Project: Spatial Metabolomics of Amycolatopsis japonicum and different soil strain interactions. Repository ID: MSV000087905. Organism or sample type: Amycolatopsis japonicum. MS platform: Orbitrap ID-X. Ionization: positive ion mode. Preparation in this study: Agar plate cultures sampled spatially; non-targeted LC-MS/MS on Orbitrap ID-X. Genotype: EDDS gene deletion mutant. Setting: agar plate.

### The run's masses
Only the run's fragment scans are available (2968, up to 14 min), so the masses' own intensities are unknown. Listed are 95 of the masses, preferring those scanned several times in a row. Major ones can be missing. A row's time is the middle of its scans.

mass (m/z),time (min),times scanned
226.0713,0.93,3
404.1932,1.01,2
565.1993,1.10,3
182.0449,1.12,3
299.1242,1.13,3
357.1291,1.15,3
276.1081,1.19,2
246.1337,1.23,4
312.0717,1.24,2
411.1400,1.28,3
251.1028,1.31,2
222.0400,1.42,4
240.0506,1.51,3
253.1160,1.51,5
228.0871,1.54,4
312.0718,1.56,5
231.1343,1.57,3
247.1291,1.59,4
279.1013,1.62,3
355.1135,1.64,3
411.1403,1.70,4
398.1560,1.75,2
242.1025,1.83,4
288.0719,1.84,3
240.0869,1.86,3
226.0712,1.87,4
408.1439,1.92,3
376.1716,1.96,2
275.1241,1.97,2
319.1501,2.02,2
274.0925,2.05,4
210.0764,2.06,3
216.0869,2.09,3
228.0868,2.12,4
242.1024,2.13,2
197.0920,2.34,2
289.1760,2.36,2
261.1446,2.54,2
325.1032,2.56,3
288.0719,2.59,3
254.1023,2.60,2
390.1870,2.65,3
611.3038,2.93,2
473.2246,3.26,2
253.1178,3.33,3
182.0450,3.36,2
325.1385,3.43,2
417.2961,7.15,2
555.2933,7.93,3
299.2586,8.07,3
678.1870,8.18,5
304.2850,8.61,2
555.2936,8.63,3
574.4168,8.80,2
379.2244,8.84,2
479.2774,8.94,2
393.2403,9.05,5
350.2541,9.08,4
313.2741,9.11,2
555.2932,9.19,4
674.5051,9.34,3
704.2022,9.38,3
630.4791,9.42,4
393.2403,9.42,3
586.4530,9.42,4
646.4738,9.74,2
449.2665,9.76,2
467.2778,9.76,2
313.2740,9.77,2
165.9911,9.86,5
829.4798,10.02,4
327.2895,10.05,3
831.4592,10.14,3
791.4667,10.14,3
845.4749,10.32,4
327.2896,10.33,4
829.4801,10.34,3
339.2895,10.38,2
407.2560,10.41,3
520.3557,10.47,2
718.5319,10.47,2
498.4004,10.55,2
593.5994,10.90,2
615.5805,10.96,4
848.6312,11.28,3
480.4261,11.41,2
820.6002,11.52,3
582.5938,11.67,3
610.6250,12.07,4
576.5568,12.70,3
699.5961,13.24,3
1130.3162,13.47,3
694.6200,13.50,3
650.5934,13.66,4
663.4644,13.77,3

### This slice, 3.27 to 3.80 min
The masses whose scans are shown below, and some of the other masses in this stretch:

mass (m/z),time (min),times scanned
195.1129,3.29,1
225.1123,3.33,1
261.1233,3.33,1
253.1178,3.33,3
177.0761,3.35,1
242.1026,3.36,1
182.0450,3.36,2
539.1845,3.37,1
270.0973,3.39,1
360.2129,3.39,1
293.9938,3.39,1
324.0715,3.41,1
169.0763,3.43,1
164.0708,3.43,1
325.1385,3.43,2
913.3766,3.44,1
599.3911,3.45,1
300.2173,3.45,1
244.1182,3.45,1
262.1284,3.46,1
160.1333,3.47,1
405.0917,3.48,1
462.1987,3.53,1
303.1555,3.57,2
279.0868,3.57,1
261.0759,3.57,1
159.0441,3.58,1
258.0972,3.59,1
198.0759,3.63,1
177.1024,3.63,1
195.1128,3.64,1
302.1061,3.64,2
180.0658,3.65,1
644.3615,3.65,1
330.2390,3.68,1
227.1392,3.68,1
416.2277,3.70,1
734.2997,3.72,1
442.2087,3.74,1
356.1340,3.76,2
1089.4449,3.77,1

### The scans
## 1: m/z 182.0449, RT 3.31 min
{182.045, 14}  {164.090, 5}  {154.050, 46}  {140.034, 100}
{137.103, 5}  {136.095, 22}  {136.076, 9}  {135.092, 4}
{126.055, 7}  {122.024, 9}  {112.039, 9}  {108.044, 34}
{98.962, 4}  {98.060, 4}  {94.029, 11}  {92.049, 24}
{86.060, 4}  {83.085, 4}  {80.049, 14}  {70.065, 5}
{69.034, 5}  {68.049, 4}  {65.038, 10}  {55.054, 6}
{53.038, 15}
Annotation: The ion is C8H8NO4+. Confidence 1.00.
Annotated peaks: m/z 182.045 C8H8NO4+ (precursor) | m/z 154.050 C7H8NO3+ loss of CO | m/z 140.034 C6H6NO3+ loss of C2H2O | m/z 126.055 C6H8NO2+ loss of C2O2 | m/z 122.024 C6H4NO2+ loss of C2H4O2 | m/z 112.039 C5H6NO2+ loss of C3H2O2 | m/z 108.044 C6H6NO+ loss of C2H2O3 | m/z 98.060 C5H8NO+ loss of C3O3 | m/z 94.029 C5H4NO+ loss of C3H4O3 | m/z 92.049 C6H6N+ loss of C2H2O4 | m/z 80.049 C5H6N+ | m/z 69.034 C4H5O+ | m/z 65.038 C5H5+ | m/z 53.038 C4H5+
Possible structures for C8H9NO5 [M+H-H2O]+ (probability): Clavulanic acid, O=C(O)C1C(=CCO)OC2CC(=O)N21: 0.17 | not listed: 0.83

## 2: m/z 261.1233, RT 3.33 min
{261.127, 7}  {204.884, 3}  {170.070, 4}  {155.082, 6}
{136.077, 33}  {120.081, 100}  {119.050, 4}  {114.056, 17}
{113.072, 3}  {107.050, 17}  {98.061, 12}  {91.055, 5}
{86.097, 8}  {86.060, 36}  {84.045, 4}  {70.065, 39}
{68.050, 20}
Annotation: C14H17N2O3+; most likely C14H16N2O3 as [M+H]+. No structure assigned. Confidence 0.94. Likely class: Carboxylic acids and derivatives.
Annotated peaks: m/z 120.081 C8H10N+ | m/z 114.056 C5H8NO2+ | m/z 107.050 C7H7O+ | m/z 98.061 C5H8NO+ | m/z 91.055 C7H7+ | m/z 86.097 C5H12N+ | m/z 86.060 C4H8NO+ | m/z 70.065 C4H8N+ | m/z 68.050 C4H6N+

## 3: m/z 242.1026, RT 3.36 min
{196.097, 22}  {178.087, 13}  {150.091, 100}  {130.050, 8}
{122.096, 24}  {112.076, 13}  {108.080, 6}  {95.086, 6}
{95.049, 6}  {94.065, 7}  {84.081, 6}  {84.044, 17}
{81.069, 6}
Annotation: C11H16NO5+; most likely C11H15NO5 as [M+H]+. No structure assigned. Confidence 0.90. Likely class: Carboxylic acids and derivatives.
Annotated peaks: m/z 196.097 C10H14NO3+ loss of CH2O2 | m/z 178.087 C10H12NO2+ loss of CH2O2 + H2O | m/z 150.091 C9H12NO+ loss of C2H4O4 | m/z 130.050 C5H8NO3+ | m/z 122.096 C8H12N+ | m/z 112.076 C6H10NO+ | m/z 108.080 C7H10N+ | m/z 95.086 C7H11+ | m/z 95.049 C6H7O+ | m/z 94.065 C6H8N+ | m/z 84.081 C5H10N+ | m/z 84.044 C4H6NO+ | m/z 81.069 C6H9+
Possible structures for C11H15NO5 [M+H]+ (probability): 2-(4-ethenyl-2-oxopyrrolidin-1-yl)pentanedioic acid, C=CC1CC(=O)N(C(CCC(=O)O)C(=O)O)C1: 0.14 | O=C(O)C1CCC(=O)N1C1(C(=O)O)CCCC1 (in silico): 0.06 | not listed: 0.80

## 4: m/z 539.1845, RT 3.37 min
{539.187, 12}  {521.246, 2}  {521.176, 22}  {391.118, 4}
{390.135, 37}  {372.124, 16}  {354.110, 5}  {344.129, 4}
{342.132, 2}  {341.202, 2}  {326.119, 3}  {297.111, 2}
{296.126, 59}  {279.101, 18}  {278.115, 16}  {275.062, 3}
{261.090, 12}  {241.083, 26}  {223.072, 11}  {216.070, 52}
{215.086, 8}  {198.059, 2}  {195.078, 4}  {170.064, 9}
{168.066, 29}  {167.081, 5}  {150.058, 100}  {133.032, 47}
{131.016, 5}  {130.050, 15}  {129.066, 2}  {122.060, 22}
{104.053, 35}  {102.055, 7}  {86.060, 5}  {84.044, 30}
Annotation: C20H35N4O9S2+; most likely C20H34N4O9S2 as [M+H]+. No structure assigned. Confidence 0.98. Likely class: Carboxylic acids and derivatives.
Annotated peaks: m/z 539.187 C20H35N4O9S2+ (precursor) | m/z 391.118 C15H23N2O8S+ | m/z 390.135 C12H28N3O7S2+ | m/z 241.083 C11H17N2S2+ | m/z 223.072 C10H11N2O4+ | m/z 215.086 C17H11+ | m/z 168.066 C8H10NO3+ | m/z 167.081 C8H11N2O2+ | m/z 150.058 C5H12NO2S+ | m/z 133.032 C5H9O2S+ | m/z 131.016 C5H7O2S+ | m/z 130.050 C5H8NO3+ | m/z 122.060 C7H8NO+ | m/z 104.053 C4H10NS+ | m/z 102.055 C4H8NO2+ | m/z 86.060 C4H8NO+ | m/z 84.044 C4H6NO+
Possible structures for C20H34N4O9S2 [M+H]+ (probability): CSCCC(NC(=O)CCC(N)C(=O)NC(CCC(=O)NC(CCSC)C(=O)O)C(=O)O)C(=O)O (in silico): 0.20 | not listed: 0.80

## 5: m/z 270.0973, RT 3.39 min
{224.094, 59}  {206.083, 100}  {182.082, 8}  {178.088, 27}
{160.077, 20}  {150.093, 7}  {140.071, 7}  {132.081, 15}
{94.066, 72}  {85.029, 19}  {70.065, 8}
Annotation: Ion formula probably C12H16NO6+. Another ion of the same compound would help confirm this.

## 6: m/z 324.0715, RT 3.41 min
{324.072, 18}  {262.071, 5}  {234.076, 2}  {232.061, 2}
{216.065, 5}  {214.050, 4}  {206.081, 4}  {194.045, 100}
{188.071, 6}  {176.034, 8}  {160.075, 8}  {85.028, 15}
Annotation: C14H14NO8+; most likely C14H13NO8 as [M+H]+. No structure assigned. Confidence 0.89.
Annotated peaks: m/z 324.072 C14H14NO8+ (precursor) | m/z 262.071 C13H12NO5+ loss of CH2O3 | m/z 216.065 C12H10NO3+ | m/z 214.050 C12H8NO3+ | m/z 206.081 C11H12NO3+ | m/z 194.045 C9H8NO4+ | m/z 188.071 C11H10NO2+ | m/z 176.034 C9H6NO3+ | m/z 160.075 C10H10NO+ | m/z 85.028 C4H5O2+
Possible structures for C14H13NO8 [M+H]+ (probability): O=C(O)CCC(C(=O)O)N1Cc2c(C(=O)O)cc(O)cc2C1=O (in silico): 0.21 | not listed: 0.79

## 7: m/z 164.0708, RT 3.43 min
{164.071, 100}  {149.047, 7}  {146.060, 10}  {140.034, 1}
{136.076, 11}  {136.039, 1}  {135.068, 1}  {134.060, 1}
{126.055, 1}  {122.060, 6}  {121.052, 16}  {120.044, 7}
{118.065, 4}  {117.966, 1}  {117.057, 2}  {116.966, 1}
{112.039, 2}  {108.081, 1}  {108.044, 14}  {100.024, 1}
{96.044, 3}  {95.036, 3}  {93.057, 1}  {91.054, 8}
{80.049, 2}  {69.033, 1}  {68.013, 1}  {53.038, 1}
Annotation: The ion is C9H10NO2+. Confidence 1.00.
Annotated peaks: m/z 164.071 C9H10NO2+ (precursor) | m/z 149.047 C8H7NO2+• | m/z 146.060 C9H8NO+ loss of H2O | m/z 136.076 C8H10NO+ loss of CO | m/z 136.039 C7H6NO2+ loss of C2H4 | m/z 134.060 C8H8NO+ loss of CH2O | m/z 126.055 C6H8NO2+ loss of C3H2 | m/z 122.060 C7H8NO+ loss of C2H2O | m/z 121.052 C7H7NO+• | m/z 120.044 C7H6NO+ loss of C2H4O | m/z 118.065 C8H8N+ loss of CH2O2 | m/z 117.057 C8H7N+• | m/z 112.039 C5H6NO2+ loss of C4H4 | m/z 108.081 C7H10N+ loss of C2O2 | m/z 108.044 C6H6NO+ loss of C3H4O | m/z 96.044 C5H6NO+ loss of C4H4O | m/z 95.036 C5H5NO+• | m/z 91.054 C7H7+ loss of C2H3NO2 | m/z 80.049 C5H6N+ loss of C4H4O2 | m/z 69.033 C4H5O+ loss of C5H5NO | m/z 68.013 C3H2NO+ loss of C6H8O

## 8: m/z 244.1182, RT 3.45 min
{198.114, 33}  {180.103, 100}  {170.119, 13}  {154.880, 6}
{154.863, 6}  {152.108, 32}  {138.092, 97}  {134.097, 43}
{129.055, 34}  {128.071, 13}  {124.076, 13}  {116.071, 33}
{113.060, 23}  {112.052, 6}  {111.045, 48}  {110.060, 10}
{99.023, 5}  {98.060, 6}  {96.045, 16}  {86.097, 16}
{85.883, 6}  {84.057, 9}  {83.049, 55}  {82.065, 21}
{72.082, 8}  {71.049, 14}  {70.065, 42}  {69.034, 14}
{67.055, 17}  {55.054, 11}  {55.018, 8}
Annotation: C11H18NO5+; most likely C11H17NO5 as [M+H]+. No structure assigned. Confidence 0.84. Likely class: Carboxylic acids and derivatives.
Annotated peaks: m/z 134.097 C9H12N+ | m/z 129.055 C6H9O3+ | m/z 128.071 C6H10NO2+ | m/z 124.076 C7H10NO+ | m/z 116.071 C5H10NO2+ | m/z 113.060 C6H9O2+ | m/z 111.045 C6H7O2+ | m/z 110.060 C6H8NO+ | m/z 98.060 C5H8NO+ | m/z 96.045 C5H6NO+ | m/z 86.097 C5H12N+ | m/z 83.049 C5H7O+ | m/z 82.065 C5H8N+ | m/z 72.082 C4H10N+ | m/z 71.049 C4H7O+ | m/z 70.065 C4H8N+ | m/z 69.034 C4H5O+ | m/z 67.055 C5H7+ | m/z 55.054 C4H7+ | m/z 55.018 C3H3O+

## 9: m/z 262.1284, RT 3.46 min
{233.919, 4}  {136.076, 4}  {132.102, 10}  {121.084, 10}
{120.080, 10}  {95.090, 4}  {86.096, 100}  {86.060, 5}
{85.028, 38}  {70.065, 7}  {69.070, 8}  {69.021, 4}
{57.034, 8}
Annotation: C11H20NO6+; most likely C11H19NO6 as [M+H]+. No structure assigned. Confidence 0.98. Likely class: Carboxylic acids and derivatives.
Annotated peaks: m/z 132.102 C6H14NO2+ | m/z 120.080 C8H10N+ | m/z 86.096 C5H12N+ | m/z 86.060 C4H8NO+ | m/z 85.028 C4H5O2+ | m/z 70.065 C4H8N+ | m/z 69.070 C5H9+ | m/z 57.034 C3H5O+
Possible structures for C11H19NO6 [M+H]+ (probability): CC(C)CC(NC(=O)CCC(O)C(=O)O)C(=O)O (in silico): 0.15 | not listed: 0.85

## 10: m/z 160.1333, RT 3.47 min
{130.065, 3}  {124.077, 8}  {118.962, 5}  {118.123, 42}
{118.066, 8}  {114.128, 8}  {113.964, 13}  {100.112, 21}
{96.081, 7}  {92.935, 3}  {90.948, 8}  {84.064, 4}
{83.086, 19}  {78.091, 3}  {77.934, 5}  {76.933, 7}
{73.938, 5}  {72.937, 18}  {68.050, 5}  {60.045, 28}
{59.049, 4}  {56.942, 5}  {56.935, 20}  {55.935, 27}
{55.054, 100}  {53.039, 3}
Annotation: The ion is C8H18NO2+. Confidence 1.00.
Annotated peaks: m/z 118.123 C6H16NO+ loss of C2H2O | m/z 114.128 C7H16N+ loss of CH2O2 | m/z 100.112 C6H14N+ loss of C2H4O2 | m/z 96.081 C6H10N+ | m/z 83.086 C6H11+ loss of C2H7NO2 | m/z 68.050 C4H6N+ | m/z 60.045 C2H6NO+ | m/z 55.054 C4H7+

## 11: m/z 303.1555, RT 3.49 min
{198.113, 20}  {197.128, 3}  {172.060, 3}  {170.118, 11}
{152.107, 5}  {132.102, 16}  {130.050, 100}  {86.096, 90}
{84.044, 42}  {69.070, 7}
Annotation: C13H23N2O6+; most likely C13H22N2O6 as [M+H]+. No structure assigned. Confidence 1.00. Likely class: Carboxylic acids and derivatives.
Annotated peaks: m/z 198.113 C10H16NO3+ | m/z 170.118 C9H16NO2+ | m/z 152.107 C9H14NO+ | m/z 132.102 C6H14NO2+ | m/z 130.050 C5H8NO3+ | m/z 86.096 C5H12N+ | m/z 84.044 C4H6NO+ | m/z 69.070 C5H9+
Possible structures for C13H22N2O6 [M+H]+ (probability): CC(=O)NC(CCC(=O)NC(CC(C)C)C(=O)O)C(=O)O (in silico): 0.19 | not listed: 0.81

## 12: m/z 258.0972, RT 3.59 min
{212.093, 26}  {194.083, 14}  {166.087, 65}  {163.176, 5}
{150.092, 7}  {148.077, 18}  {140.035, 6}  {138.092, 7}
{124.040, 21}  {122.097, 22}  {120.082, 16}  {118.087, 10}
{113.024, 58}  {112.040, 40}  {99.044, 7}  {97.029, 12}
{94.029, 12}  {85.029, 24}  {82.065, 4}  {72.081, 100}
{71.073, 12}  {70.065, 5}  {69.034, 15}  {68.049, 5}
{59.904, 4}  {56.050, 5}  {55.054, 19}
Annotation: C11H16NO6+; most likely C11H15NO6 as [M+H]+. No structure assigned. Confidence 0.84. Likely class: Carboxylic acids and derivatives.
Annotated peaks: m/z 150.092 C9H12NO+ | m/z 140.035 C6H6NO3+ | m/z 138.092 C8H12NO+ | m/z 124.040 C6H6NO2+ | m/z 122.097 C8H12N+ | m/z 120.082 C8H10N+ | m/z 118.087 C5H12NO2+ | m/z 113.024 C5H5O3+ | m/z 112.040 C5H6NO2+ | m/z 99.044 C5H7O2+ | m/z 97.029 C5H5O2+ | m/z 94.029 C5H4NO+ | m/z 85.029 C4H5O2+ | m/z 82.065 C5H8N+ | m/z 72.081 C4H10N+ | m/z 70.065 C4H8N+ | m/z 69.034 C4H5O+ | m/z 68.049 C4H6N+ | m/z 56.050 C3H6N+ | m/z 55.054 C4H7+
Possible structures for C11H15NO6 [M+H]+ (probability): CC(C)C(NC(=O)C(O)=CC=CC(=O)O)C(=O)O (in silico): 0.13 | CC(C)C(NC(=O)C=CC=C(O)C(=O)O)C(=O)O (in silico): 0.03 | not listed: 0.84

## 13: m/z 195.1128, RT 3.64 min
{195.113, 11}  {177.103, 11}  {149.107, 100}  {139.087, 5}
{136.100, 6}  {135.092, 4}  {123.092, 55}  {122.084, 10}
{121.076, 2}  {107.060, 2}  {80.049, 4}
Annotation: C10H15N2O2+; most likely C10H14N2O2 as [M+H]+. No structure assigned. Confidence 0.95. Likely class: Diazines.
Annotated peaks: m/z 195.113 C10H15N2O2+ (precursor) | m/z 177.103 C10H13N2O+ loss of H2O | m/z 149.107 C9H13N2+ loss of CH2O2 | m/z 139.087 C7H11N2O+ loss of C3H4O | m/z 135.092 C8H11N2+ loss of C2H4O2 | m/z 123.092 C7H11N2+ loss of C3H4O2
Possible structures for C10H14N2O2 [M+H]+ (probability): 4-(5,6-dimethylpyrazin-2-yl)butanoic acid, Cc1ncc(CCCC(=O)O)nc1C: 0.10 | Cc1cnc(C)c(CCCC(=O)O)n1 (in silico): 0.07 | Cc1cnc(CCCC(=O)O)c(C)n1 (in silico): 0.04 | not listed: 0.79

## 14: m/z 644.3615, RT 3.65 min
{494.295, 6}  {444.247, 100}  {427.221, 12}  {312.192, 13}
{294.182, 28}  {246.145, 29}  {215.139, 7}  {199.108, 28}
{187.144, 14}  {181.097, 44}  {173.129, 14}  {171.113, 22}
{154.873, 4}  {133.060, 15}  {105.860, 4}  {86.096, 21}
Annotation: Ion formula probably C28H50N7O10+. Confidence 0.60.
Annotated peaks: m/z 444.247 C21H36N2O8+• | m/z 427.221 C21H33NO8+• | m/z 294.182 C17H26O4+• | m/z 215.139 C10H19N2O3+ | m/z 199.108 C9H15N2O3+ | m/z 187.144 C9H19N2O2+ | m/z 181.097 C9H13N2O2+ | m/z 173.129 C8H17N2O2+ | m/z 171.113 C8H15N2O2+ | m/z 133.060 C4H9N2O3+ | m/z 86.096 C5H12N+
Possible structures for C28H49N7O10 [M+H]+ (probability): CC(C)CC(NC(=O)C(CO)NC(=O)C(CC(C)C)NC(=O)C(NC(=O)C1CCCN1)C(C)O)C(=O)NC(CC(N)=O)C(=O)O (in silico): 0.13 | not listed: 0.87

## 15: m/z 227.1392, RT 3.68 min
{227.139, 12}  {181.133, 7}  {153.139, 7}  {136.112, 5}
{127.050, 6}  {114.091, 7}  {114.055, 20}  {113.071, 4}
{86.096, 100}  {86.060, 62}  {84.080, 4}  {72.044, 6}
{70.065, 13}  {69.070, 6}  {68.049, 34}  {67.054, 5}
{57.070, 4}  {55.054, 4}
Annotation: C11H18N2O3, [M+H]+: cyclo(L-Leu-L-4-Hyp) or an isomer (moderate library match). CC(C)CC1NC(=O)C2CC(O)CN2C1=O. Compound class: Carboxylic acids and derivatives.
Annotated peaks: m/z 227.139 C11H19N2O3+ (precursor) | m/z 181.133 C10H17N2O+ loss of CH2O2 | m/z 153.139 C9H17N2+ loss of C2H2O3 | m/z 136.112 C9H14N+ loss of C2H5NO3 | m/z 114.091 C6H12NO+ | m/z 114.055 C5H8NO2+ | m/z 86.096 C5H12N+ | m/z 86.060 C4H8NO+ | m/z 72.044 C3H6NO+ | m/z 70.065 C4H8N+ | m/z 69.070 C5H9+ | m/z 68.049 C4H6N+ | m/z 67.054 C5H7+

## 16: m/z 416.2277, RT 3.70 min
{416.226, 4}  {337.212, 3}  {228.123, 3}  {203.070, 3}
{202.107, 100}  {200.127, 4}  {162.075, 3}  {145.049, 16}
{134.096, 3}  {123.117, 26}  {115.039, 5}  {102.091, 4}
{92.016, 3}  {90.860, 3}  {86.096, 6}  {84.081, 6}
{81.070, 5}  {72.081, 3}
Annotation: C20H34NO8+; most likely C20H33NO8 as [M+H]+. No structure assigned. Confidence 0.92.
Annotated peaks: m/z 416.226 C20H34NO8+ (precursor) | m/z 202.107 C9H16NO4+ | m/z 145.049 C6H9O4+ | m/z 123.117 C9H15+ | m/z 115.039 C5H7O3+ | m/z 86.096 C5H12N+ | m/z 84.081 C5H10N+ | m/z 81.070 C6H9+
Possible structures for C20H33NO8 [M+H]+ (probability): COC(=O)CCC(=O)OC1CC(C)(C)N(CCOC(=O)CCC(=O)O)C(C)(C)C1 (in silico): 0.21 | not listed: 0.79

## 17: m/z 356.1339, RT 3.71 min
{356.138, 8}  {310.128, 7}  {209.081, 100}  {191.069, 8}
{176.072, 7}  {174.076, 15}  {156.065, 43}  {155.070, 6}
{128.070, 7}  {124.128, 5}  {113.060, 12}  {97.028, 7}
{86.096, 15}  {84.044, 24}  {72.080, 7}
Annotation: The ion is C16H22NO8+. Confidence 0.99. Likely class: Carboxylic acids and derivatives.
Annotated peaks: m/z 310.128 C15H20NO6+ loss of CH2O2 | m/z 209.081 C11H13O4+ | m/z 191.069 C11H11O3+ | m/z 174.076 C7H12NO4+ | m/z 156.065 C7H10NO3+ | m/z 155.070 C8H11O3+ | m/z 128.070 C6H10NO2+ | m/z 113.060 C6H9O2+ | m/z 97.028 C5H5O2+ | m/z 86.096 C5H12N+ | m/z 84.044 C4H6NO+ | m/z 72.080 C4H10N+

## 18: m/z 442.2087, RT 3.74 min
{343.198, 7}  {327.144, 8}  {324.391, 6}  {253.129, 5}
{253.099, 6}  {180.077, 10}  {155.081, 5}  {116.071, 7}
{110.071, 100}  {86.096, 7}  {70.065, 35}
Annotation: C22H28N5O5+; most likely C22H27N5O5 as [M+H]+. No structure assigned. Confidence 0.96.
Annotated peaks: m/z 327.144 C17H19N4O3+ | m/z 253.129 C11H17N4O3+ | m/z 180.077 C8H10N3O2+ | m/z 155.081 C7H11N2O2+ | m/z 116.071 C5H10NO2+ | m/z 110.071 C5H8N3+ | m/z 86.096 C5H12N+ | m/z 70.065 C4H8N+
Possible structures for C22H27N5O5 [M+H]+ (probability): CC(=O)NC(Cc1cnc[nH]1)C(=O)NC(Cc1ccccc1)C(=O)N1CCCC1C(=O)O (in silico): 0.15 | CC(=O)NC(Cc1ccccc1)C(=O)NC(Cc1cnc[nH]1)C(=O)N1CCCC1C(=O)O: 0.06 | CC(=O)NC(Cc1cnc[nH]1)C(=O)N1CCCC1C(=O)NC(Cc1ccccc1)C(=O)O: 0.04 | not listed: 0.75

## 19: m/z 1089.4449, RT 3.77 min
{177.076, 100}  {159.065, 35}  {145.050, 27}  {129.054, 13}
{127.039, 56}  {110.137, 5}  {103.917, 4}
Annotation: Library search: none. No formula scored well. Small ions: 145.050 C6H9O4+, 129.054 C6H9O3+, 127.039 C6H7O3+.

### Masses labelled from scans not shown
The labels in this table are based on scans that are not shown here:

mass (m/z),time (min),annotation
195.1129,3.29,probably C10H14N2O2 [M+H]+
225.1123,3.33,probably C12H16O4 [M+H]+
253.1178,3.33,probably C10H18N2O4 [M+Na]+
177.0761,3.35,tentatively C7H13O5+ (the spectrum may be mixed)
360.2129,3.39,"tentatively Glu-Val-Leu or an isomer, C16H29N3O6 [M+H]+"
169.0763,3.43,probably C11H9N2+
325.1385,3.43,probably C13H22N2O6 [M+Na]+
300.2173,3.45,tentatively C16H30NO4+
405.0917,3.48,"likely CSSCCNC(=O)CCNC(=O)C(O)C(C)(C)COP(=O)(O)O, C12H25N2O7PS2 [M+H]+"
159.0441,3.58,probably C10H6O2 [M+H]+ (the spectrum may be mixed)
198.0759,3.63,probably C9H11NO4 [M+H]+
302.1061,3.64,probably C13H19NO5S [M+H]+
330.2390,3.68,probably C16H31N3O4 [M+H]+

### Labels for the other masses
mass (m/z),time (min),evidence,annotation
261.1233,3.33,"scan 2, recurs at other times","probably C14H16N2O3 [M+H]+ (perhaps background, or a peak's tail)"
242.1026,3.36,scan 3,probably C11H15NO5 [M+H]+
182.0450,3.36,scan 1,C8H8NO4+
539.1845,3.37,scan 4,probably C20H34N4O9S2 [M+H]+
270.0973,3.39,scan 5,tentatively C12H16NO6+
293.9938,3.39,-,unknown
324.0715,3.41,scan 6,probably C14H13NO8 [M+H]+
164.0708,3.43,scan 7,C9H10NO2+
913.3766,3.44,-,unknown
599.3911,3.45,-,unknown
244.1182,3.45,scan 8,probably C11H17NO5 [M+H]+
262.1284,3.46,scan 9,probably C11H19NO6 [M+H]+
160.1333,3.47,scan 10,C8H18NO2+
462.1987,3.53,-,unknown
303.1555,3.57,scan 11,probably C13H22N2O6 [M+H]+
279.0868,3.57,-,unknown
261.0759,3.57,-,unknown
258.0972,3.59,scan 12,probably C11H15NO6 [M+H]+
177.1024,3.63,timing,probably [M+H-H2O]+ of the molecule that gives 195.1128 (C10H14N2O2)
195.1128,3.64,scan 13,probably C10H14N2O2 [M+H]+
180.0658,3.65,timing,probably [M+H-H2O]+ of the molecule that gives 198.0759 (C9H11NO4)
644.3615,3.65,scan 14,tentatively C28H50N7O10+
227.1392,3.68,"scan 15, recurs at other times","tentatively cyclo(L-Leu-L-4-Hyp) or an isomer, C11H18N2O3 [M+H]+ (perhaps background, or a peak's tail)"
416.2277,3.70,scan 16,probably C20H33NO8 [M+H]+
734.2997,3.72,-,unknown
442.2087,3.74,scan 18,probably C22H27N5O5 [M+H]+
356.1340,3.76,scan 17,C16H22NO8+
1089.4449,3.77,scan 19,unknown

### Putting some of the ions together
- At 3.63 min, 2 masses probably come from one molecule, C9H11NO4: 198.0759 [M+H]+ and 180.0658 [M+H-H2O]+.
- At 3.64 min, 2 masses probably come from one molecule, C10H14N2O2: 195.1128 [M+H]+ and 177.1024 [M+H-H2O]+.